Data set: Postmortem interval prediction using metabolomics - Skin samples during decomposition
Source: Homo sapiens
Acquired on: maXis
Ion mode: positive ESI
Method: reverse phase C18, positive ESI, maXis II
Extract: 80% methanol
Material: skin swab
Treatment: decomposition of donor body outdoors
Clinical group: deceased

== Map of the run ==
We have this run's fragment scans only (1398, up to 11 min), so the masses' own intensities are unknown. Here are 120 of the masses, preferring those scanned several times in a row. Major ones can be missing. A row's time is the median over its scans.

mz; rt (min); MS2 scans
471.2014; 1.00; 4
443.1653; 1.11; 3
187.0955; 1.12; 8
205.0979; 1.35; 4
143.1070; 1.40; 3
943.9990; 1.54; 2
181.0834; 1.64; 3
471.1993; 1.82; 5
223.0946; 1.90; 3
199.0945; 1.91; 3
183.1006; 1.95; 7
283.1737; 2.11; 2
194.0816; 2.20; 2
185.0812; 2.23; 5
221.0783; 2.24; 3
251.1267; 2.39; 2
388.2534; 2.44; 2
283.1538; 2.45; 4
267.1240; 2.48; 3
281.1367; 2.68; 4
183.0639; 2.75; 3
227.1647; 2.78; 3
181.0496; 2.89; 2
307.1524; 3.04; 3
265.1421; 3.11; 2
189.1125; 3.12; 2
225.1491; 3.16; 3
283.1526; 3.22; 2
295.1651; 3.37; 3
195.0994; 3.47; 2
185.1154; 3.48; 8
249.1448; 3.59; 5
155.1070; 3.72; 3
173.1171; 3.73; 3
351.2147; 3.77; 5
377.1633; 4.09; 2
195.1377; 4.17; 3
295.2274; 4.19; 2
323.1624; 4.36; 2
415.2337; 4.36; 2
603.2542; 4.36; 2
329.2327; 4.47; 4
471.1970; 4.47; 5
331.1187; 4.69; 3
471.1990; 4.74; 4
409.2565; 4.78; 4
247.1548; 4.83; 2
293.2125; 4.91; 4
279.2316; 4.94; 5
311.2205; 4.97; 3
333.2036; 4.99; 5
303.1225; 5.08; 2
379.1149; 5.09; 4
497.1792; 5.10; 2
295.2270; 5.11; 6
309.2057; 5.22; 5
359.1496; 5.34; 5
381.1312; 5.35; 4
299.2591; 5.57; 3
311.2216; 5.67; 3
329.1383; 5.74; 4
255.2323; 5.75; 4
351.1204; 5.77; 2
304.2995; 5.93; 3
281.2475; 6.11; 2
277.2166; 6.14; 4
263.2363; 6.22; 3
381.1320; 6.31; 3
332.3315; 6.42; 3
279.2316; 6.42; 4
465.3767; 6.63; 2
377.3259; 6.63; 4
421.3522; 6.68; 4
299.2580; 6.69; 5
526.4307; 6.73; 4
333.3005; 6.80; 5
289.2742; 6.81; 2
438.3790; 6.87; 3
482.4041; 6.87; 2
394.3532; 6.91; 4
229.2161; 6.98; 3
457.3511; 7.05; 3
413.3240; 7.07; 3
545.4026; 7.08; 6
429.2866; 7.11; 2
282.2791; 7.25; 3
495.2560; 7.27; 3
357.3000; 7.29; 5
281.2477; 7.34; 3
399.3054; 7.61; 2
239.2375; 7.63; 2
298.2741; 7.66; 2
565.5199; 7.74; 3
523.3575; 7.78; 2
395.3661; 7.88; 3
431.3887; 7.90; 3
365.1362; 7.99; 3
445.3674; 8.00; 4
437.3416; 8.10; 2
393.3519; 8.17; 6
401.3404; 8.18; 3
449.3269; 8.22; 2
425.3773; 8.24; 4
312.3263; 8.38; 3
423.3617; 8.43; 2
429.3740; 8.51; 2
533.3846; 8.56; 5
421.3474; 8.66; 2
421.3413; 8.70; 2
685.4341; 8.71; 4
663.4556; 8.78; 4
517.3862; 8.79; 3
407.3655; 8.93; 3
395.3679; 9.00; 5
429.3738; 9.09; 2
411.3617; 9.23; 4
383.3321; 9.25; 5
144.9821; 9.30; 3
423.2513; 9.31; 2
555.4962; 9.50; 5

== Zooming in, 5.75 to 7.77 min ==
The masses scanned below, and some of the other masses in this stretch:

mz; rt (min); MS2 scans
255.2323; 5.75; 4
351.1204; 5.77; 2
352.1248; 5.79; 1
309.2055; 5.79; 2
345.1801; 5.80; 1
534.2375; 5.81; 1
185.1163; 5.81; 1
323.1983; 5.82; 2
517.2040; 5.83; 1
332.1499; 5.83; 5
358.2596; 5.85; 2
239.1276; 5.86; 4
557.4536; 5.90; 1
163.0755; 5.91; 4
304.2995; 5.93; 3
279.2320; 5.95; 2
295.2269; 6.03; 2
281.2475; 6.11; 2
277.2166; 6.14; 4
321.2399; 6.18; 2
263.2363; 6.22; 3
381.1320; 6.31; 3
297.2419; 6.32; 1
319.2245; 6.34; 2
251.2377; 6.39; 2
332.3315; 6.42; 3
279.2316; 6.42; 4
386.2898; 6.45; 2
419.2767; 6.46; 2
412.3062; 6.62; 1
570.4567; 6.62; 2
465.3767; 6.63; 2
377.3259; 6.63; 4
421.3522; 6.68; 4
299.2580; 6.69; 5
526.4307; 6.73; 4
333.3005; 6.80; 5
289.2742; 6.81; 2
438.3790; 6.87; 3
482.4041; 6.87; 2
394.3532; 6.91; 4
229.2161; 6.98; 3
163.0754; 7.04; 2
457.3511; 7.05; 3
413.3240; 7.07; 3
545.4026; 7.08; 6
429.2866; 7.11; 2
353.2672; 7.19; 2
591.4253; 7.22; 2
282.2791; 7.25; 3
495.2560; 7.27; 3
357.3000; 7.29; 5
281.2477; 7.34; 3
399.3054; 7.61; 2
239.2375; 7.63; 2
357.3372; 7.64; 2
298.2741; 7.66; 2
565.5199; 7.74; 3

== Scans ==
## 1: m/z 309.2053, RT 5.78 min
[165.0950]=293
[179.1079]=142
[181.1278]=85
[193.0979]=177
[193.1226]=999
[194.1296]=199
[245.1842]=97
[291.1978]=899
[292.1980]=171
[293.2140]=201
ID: Ion formula probably C18H29O4+. This scan alone may not settle the call.
Peak formulas, by exact mass: 179.1079 C11H15O2+; 193.1226 C12H17O2+; 291.1978 C18H27O3+

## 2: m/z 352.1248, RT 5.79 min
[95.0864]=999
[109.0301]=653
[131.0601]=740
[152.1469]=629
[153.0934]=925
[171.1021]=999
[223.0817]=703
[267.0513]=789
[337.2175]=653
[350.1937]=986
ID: Mass differences fit C5H7NO3 to 223.0817. By mass alone: 95.0864 C7H11+.

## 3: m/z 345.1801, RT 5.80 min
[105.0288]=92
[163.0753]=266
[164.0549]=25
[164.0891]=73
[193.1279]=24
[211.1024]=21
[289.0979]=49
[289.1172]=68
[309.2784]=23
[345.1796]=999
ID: Ion formula probably C19H25N2O4+.
Peak formulas, by exact mass: 105.0288 C2H5N2O3+; 163.0753 C10H11O2+; 289.1172 C15H17N2O4+; 345.1796 precursor

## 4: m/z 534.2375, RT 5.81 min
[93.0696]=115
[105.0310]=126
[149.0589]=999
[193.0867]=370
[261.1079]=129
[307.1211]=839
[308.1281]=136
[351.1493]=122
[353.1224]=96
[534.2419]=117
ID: Ion formula probably C27H36NO10+. This scan alone may not settle the call.
Peak formulas, by exact mass: 93.0696 C7H9+; 149.0589 C9H9O2+; 193.0867 C11H13O3+; 308.1281 C19H18NO3+; 353.1224 C17H21O8+

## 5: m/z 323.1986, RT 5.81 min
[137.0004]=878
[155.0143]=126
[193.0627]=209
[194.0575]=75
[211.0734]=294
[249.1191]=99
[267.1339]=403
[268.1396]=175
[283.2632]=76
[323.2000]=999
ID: Ion formula probably C15H32O5P+.
Peak formulas, by exact mass: 137.0004 C3H6O4P+; 193.0627 C7H14O4P+; 211.0734 C7H16O5P+; 267.1339 C11H24O5P+; 323.2000 precursor
Candidates for C15H31O5P [M+H]+, with the chance of each: butyl 3-dibutoxyphosphorylpropanoate, CCCCOC(=O)CCP(=O)(OCCCC)OCCCC (42%); butyl 2-dibutoxyphosphorylpropanoate, CCCCOC(=O)C(C)P(=O)(OCCCC)OCCCC (7%); not listed (51%)

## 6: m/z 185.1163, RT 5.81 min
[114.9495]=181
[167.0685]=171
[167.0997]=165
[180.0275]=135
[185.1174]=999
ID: Ion formula C10H17O3+; adduct and structure open. This scan alone may not settle the call.

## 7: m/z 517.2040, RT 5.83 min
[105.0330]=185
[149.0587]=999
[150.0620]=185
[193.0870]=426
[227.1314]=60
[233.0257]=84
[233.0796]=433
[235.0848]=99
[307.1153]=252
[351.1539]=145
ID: Ion formula probably C27H33O10+. Class: Benzene and substituted derivatives. This scan alone may not settle the call.
Peak formulas, by exact mass: 105.0330 C7H5O+; 149.0587 C9H9O2+; 193.0870 C11H13O3+; 233.0796 C13H13O4+; 307.1153 C16H19O6+
Candidates for C27H32O10 [M+H]+, with the chance of each: O=C(CCCC(=O)OCCOCCOC(=O)c1ccccc1)OCCOCCOC(=O)c1ccccc1 (in silico) (12%); CC(C)(C(=O)OCCOCCOC(=O)c1ccccc1)C(=O)OCCOCCOC(=O)c1ccccc1 (in silico) (3%); not listed (85%)

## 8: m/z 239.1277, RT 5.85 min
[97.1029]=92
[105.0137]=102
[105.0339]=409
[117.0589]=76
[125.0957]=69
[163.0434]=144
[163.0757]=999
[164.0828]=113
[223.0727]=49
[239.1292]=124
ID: Ion C13H19O4+, likely [M+H]+ of C13H18O4; structure open. Class: Benzene and substituted derivatives.
Peak formulas, by exact mass: 97.1029 C7H13+; 105.0339 C7H5O+; 125.0957 C8H13O+; 163.0757 C10H11O2+; 239.1292 precursor

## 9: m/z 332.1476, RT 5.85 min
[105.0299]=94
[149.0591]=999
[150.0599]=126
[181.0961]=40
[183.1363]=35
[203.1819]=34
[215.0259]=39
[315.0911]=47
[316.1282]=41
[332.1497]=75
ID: Diethylene glycol dibenzoate, O=C(OCCOCCOC(=O)c1ccccc1)c1ccccc1; C18H18O5, [M+NH4]+. No standard was run. Class: Benzene and substituted derivatives.
Peak formulas, by exact mass: 149.0591 C9H9O2+; 332.1497 precursor
Candidates for C18H18O5 [M+NH4]+, with the chance of each: Diethylene glycol dibenzoate, O=C(OCCOCCOC(=O)c1ccccc1)c1ccccc1 (94%); not listed (6%)

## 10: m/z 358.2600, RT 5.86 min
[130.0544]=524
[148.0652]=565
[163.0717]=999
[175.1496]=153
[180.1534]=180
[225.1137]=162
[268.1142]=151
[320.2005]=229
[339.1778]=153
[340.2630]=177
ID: Ion formula C19H36NO5+; adduct and structure open. This scan alone may not settle the call. Much of the strong signal is not assigned to this ion.

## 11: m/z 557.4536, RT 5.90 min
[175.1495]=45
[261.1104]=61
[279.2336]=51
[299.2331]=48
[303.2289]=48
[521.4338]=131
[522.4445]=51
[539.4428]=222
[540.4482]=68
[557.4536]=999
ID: Ion formula probably C36H61O4+.
Peak formulas, by exact mass: 175.1495 C13H19+; 261.1104 C15H17O4+; 279.2336 C18H31O2+; 303.2289 C20H31O2+; 521.4338 C36H57O2+; 539.4428 C36H59O3+; 557.4536 precursor

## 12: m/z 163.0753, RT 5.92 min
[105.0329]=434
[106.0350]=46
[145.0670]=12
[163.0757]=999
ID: Ion formula C10H11O2+; adduct and structure open. Possibly formed in the source.
Peak formulas, by exact mass: 105.0329 C7H5O+; 163.0757 precursor

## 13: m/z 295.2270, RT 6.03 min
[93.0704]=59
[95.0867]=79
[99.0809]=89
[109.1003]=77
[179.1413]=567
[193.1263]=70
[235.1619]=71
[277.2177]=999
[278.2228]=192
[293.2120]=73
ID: Ion C18H31O3+, likely [M+H]+ of C18H30O3; structure open.
Peak formulas, by exact mass: 93.0704 C7H9+; 95.0867 C7H11+; 99.0809 C6H11O+; 109.1003 C8H13+; 179.1413 C12H19O+; 277.2177 C18H29O2+

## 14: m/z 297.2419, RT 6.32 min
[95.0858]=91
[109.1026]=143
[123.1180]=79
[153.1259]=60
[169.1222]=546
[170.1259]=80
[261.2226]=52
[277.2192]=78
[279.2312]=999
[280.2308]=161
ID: Ion formula C18H33O3+; adduct and structure open.
Peak formulas, by exact mass: 95.0858 C7H11+; 109.1026 C8H13+; 123.1180 C9H15+; 153.1259 C10H17O+; 169.1222 C10H17O2+; 261.2226 C18H29O+; 279.2312 C18H31O2+

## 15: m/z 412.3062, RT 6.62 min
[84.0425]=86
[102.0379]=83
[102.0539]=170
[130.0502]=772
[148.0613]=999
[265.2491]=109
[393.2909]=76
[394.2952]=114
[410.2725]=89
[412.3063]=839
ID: Ion C23H42NO5+, likely [M+H]+ of C23H41NO5; structure open. Class: Carboxylic acids and derivatives.
Peak formulas, by exact mass: 102.0539 C4H8NO2+; 130.0502 C5H8NO3+; 148.0613 C5H10NO4+; 394.2952 C23H40NO4+; 412.3063 precursor

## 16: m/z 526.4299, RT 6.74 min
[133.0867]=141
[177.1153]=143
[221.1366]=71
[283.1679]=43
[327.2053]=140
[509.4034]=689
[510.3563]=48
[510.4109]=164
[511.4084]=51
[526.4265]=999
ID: Ion formula C27H60NO8+; adduct and structure open. Class: Organooxygen compounds.
Peak formulas, by exact mass: 509.4034 C27H57O8+; 526.4265 precursor

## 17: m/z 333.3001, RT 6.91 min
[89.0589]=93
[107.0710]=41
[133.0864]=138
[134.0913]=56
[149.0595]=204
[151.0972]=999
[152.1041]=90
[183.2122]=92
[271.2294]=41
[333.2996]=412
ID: Ion C19H41O4+, likely [M+H]+ of C19H40O4; structure open. Class: Organooxygen compounds.
Peak formulas, by exact mass: 107.0710 C4H11O3+; 151.0972 C6H15O4+; 183.2122 C13H27+; 271.2294 C16H31O3+; 333.2996 precursor
Candidates for C19H40O4 [M+H]+, with the chance of each: 2-[2-(2-tridecoxyethoxy)ethoxy]ethanol, CCCCCCCCCCCCCOCCOCCOCCO (35%); 2-[2-[2-(11-methyldodecoxy)ethoxy]ethoxy]ethanol, CC(C)CCCCCCCCCCOCCOCCOCCO (3%); not listed (62%)

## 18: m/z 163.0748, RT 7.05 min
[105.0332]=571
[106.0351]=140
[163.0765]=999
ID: Ion formula C10H11O2+; adduct and structure open.
Peak formulas, by exact mass: 105.0332 C7H5O+; 163.0765 precursor
Candidates for C10H10O2 [M+H]+, with the chance of each: Benzoylacetone, CC(=O)CC(=O)c1ccccc1 (15%); Allyl benzoate, C=CCOC(=O)c1ccccc1 (15%); not listed (70%)

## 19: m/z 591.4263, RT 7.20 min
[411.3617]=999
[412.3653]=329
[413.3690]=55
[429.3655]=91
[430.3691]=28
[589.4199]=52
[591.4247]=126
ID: Ion C35H59O7+, likely [M+H]+ of C35H58O7; structure open.
Peak formulas, by exact mass: 411.3617 C29H47O+; 591.4247 precursor
Candidates for C35H58O7 [M+H]+, with the chance of each: CCC(CCC(C)C1CCC2C3C(=O)C=C4CC(OC5OC(CO)C(O)C(O)C5O)CCC4(C)C3CCC12C)C(C)C (47%); not listed (53%)

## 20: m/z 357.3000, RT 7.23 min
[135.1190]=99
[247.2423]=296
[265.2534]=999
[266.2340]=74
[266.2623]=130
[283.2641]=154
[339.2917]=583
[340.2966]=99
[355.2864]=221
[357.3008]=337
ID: C21H40O4, [M+H]+: MG 18:1 or an isomer (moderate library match). Class: monoacylglycerol.
Peak formulas, by exact mass: 247.2423 C18H31+; 265.2534 C18H33O+; 283.2641 C18H35O2+; 339.2917 C21H39O3+; 357.3008 precursor

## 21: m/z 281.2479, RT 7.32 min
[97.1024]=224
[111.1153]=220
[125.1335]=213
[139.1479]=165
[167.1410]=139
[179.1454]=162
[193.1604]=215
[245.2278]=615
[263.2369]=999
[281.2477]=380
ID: Ion formula C18H33O2+; adduct and structure open.
Peak formulas, by exact mass: 97.1024 C7H13+; 111.1153 C8H15+; 125.1335 C9H17+; 139.1479 C10H19+; 193.1604 C13H21O+; 245.2278 C18H29+; 263.2369 C18H31O+; 281.2477 precursor

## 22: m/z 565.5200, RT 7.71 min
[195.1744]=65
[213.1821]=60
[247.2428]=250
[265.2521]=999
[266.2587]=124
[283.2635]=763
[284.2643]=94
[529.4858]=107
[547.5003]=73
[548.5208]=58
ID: Ion formula C36H69O4+; adduct and structure open.
Peak formulas, by exact mass: 195.1744 C13H23O+; 247.2428 C18H31+; 265.2521 C18H33O+; 283.2635 C18H35O2+

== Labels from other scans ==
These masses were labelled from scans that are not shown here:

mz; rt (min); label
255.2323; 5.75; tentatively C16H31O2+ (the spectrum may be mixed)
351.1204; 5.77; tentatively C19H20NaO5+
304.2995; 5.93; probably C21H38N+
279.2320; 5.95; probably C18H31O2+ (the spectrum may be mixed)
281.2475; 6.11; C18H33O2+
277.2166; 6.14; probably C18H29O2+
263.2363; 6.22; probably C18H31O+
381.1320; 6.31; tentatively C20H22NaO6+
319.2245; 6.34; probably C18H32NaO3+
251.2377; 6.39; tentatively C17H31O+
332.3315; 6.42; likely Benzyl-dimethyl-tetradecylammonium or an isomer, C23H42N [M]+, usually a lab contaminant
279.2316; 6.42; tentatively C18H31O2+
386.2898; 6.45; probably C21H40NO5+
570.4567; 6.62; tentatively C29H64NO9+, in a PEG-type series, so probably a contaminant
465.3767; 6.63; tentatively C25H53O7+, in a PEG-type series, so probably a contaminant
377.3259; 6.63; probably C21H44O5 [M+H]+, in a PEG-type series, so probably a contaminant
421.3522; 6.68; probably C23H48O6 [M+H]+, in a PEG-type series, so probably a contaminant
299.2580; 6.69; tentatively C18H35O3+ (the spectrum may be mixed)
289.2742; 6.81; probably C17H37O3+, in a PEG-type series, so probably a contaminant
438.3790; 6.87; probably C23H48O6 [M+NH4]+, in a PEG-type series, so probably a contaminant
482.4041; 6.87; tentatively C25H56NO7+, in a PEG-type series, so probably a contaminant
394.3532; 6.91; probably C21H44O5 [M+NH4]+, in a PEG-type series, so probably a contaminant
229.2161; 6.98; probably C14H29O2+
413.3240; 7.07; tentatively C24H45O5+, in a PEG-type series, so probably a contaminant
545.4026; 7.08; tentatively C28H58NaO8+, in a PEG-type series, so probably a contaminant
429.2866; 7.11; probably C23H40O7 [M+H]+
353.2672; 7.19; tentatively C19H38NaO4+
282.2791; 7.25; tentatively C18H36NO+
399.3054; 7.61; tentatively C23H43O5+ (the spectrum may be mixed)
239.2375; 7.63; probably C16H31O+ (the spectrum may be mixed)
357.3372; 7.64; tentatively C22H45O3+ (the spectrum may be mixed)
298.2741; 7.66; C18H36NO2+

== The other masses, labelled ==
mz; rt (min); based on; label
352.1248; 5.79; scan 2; no label
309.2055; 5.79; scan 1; tentatively C18H29O4+
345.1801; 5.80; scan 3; tentatively C19H25N2O4+
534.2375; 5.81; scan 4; tentatively C27H36NO10+
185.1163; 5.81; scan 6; probably C10H17O3+
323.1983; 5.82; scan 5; tentatively C15H32O5P+
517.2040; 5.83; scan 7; tentatively C27H33O10+
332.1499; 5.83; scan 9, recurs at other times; Diethylene glycol dibenzoate, C18H18O5 [M+NH4]+, usually a lab contaminant (perhaps background, or a peak's tail)
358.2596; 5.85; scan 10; probably C19H36NO5+ (the spectrum may be mixed)
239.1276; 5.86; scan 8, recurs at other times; probably C13H18O4 [M+H]+ (perhaps background, or a peak's tail)
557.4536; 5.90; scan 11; tentatively C36H61O4+
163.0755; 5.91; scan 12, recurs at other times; C10H11O2+ (perhaps background, or a peak's tail)
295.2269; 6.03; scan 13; probably C18H30O3 [M+H]+
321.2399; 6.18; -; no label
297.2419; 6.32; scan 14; C18H33O3+
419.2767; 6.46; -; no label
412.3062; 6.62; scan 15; probably C23H41NO5 [M+H]+
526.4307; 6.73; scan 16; C27H60NO8+, in a PEG-type series, so probably a contaminant
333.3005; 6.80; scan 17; probably C19H40O4 [M+H]+, in a PEG-type series, so probably a contaminant
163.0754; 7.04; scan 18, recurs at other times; C10H11O2+ (perhaps background, or a peak's tail)
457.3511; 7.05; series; probably a PEG-type polymer or detergent, one of a series 44.026 Da apart in neutral mass
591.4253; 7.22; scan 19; probably C35H58O7 [M+H]+
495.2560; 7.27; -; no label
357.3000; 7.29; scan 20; tentatively MG 18:1 or an isomer, C21H40O4 [M+H]+
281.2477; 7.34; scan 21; C18H33O2+
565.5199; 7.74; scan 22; C36H69O4+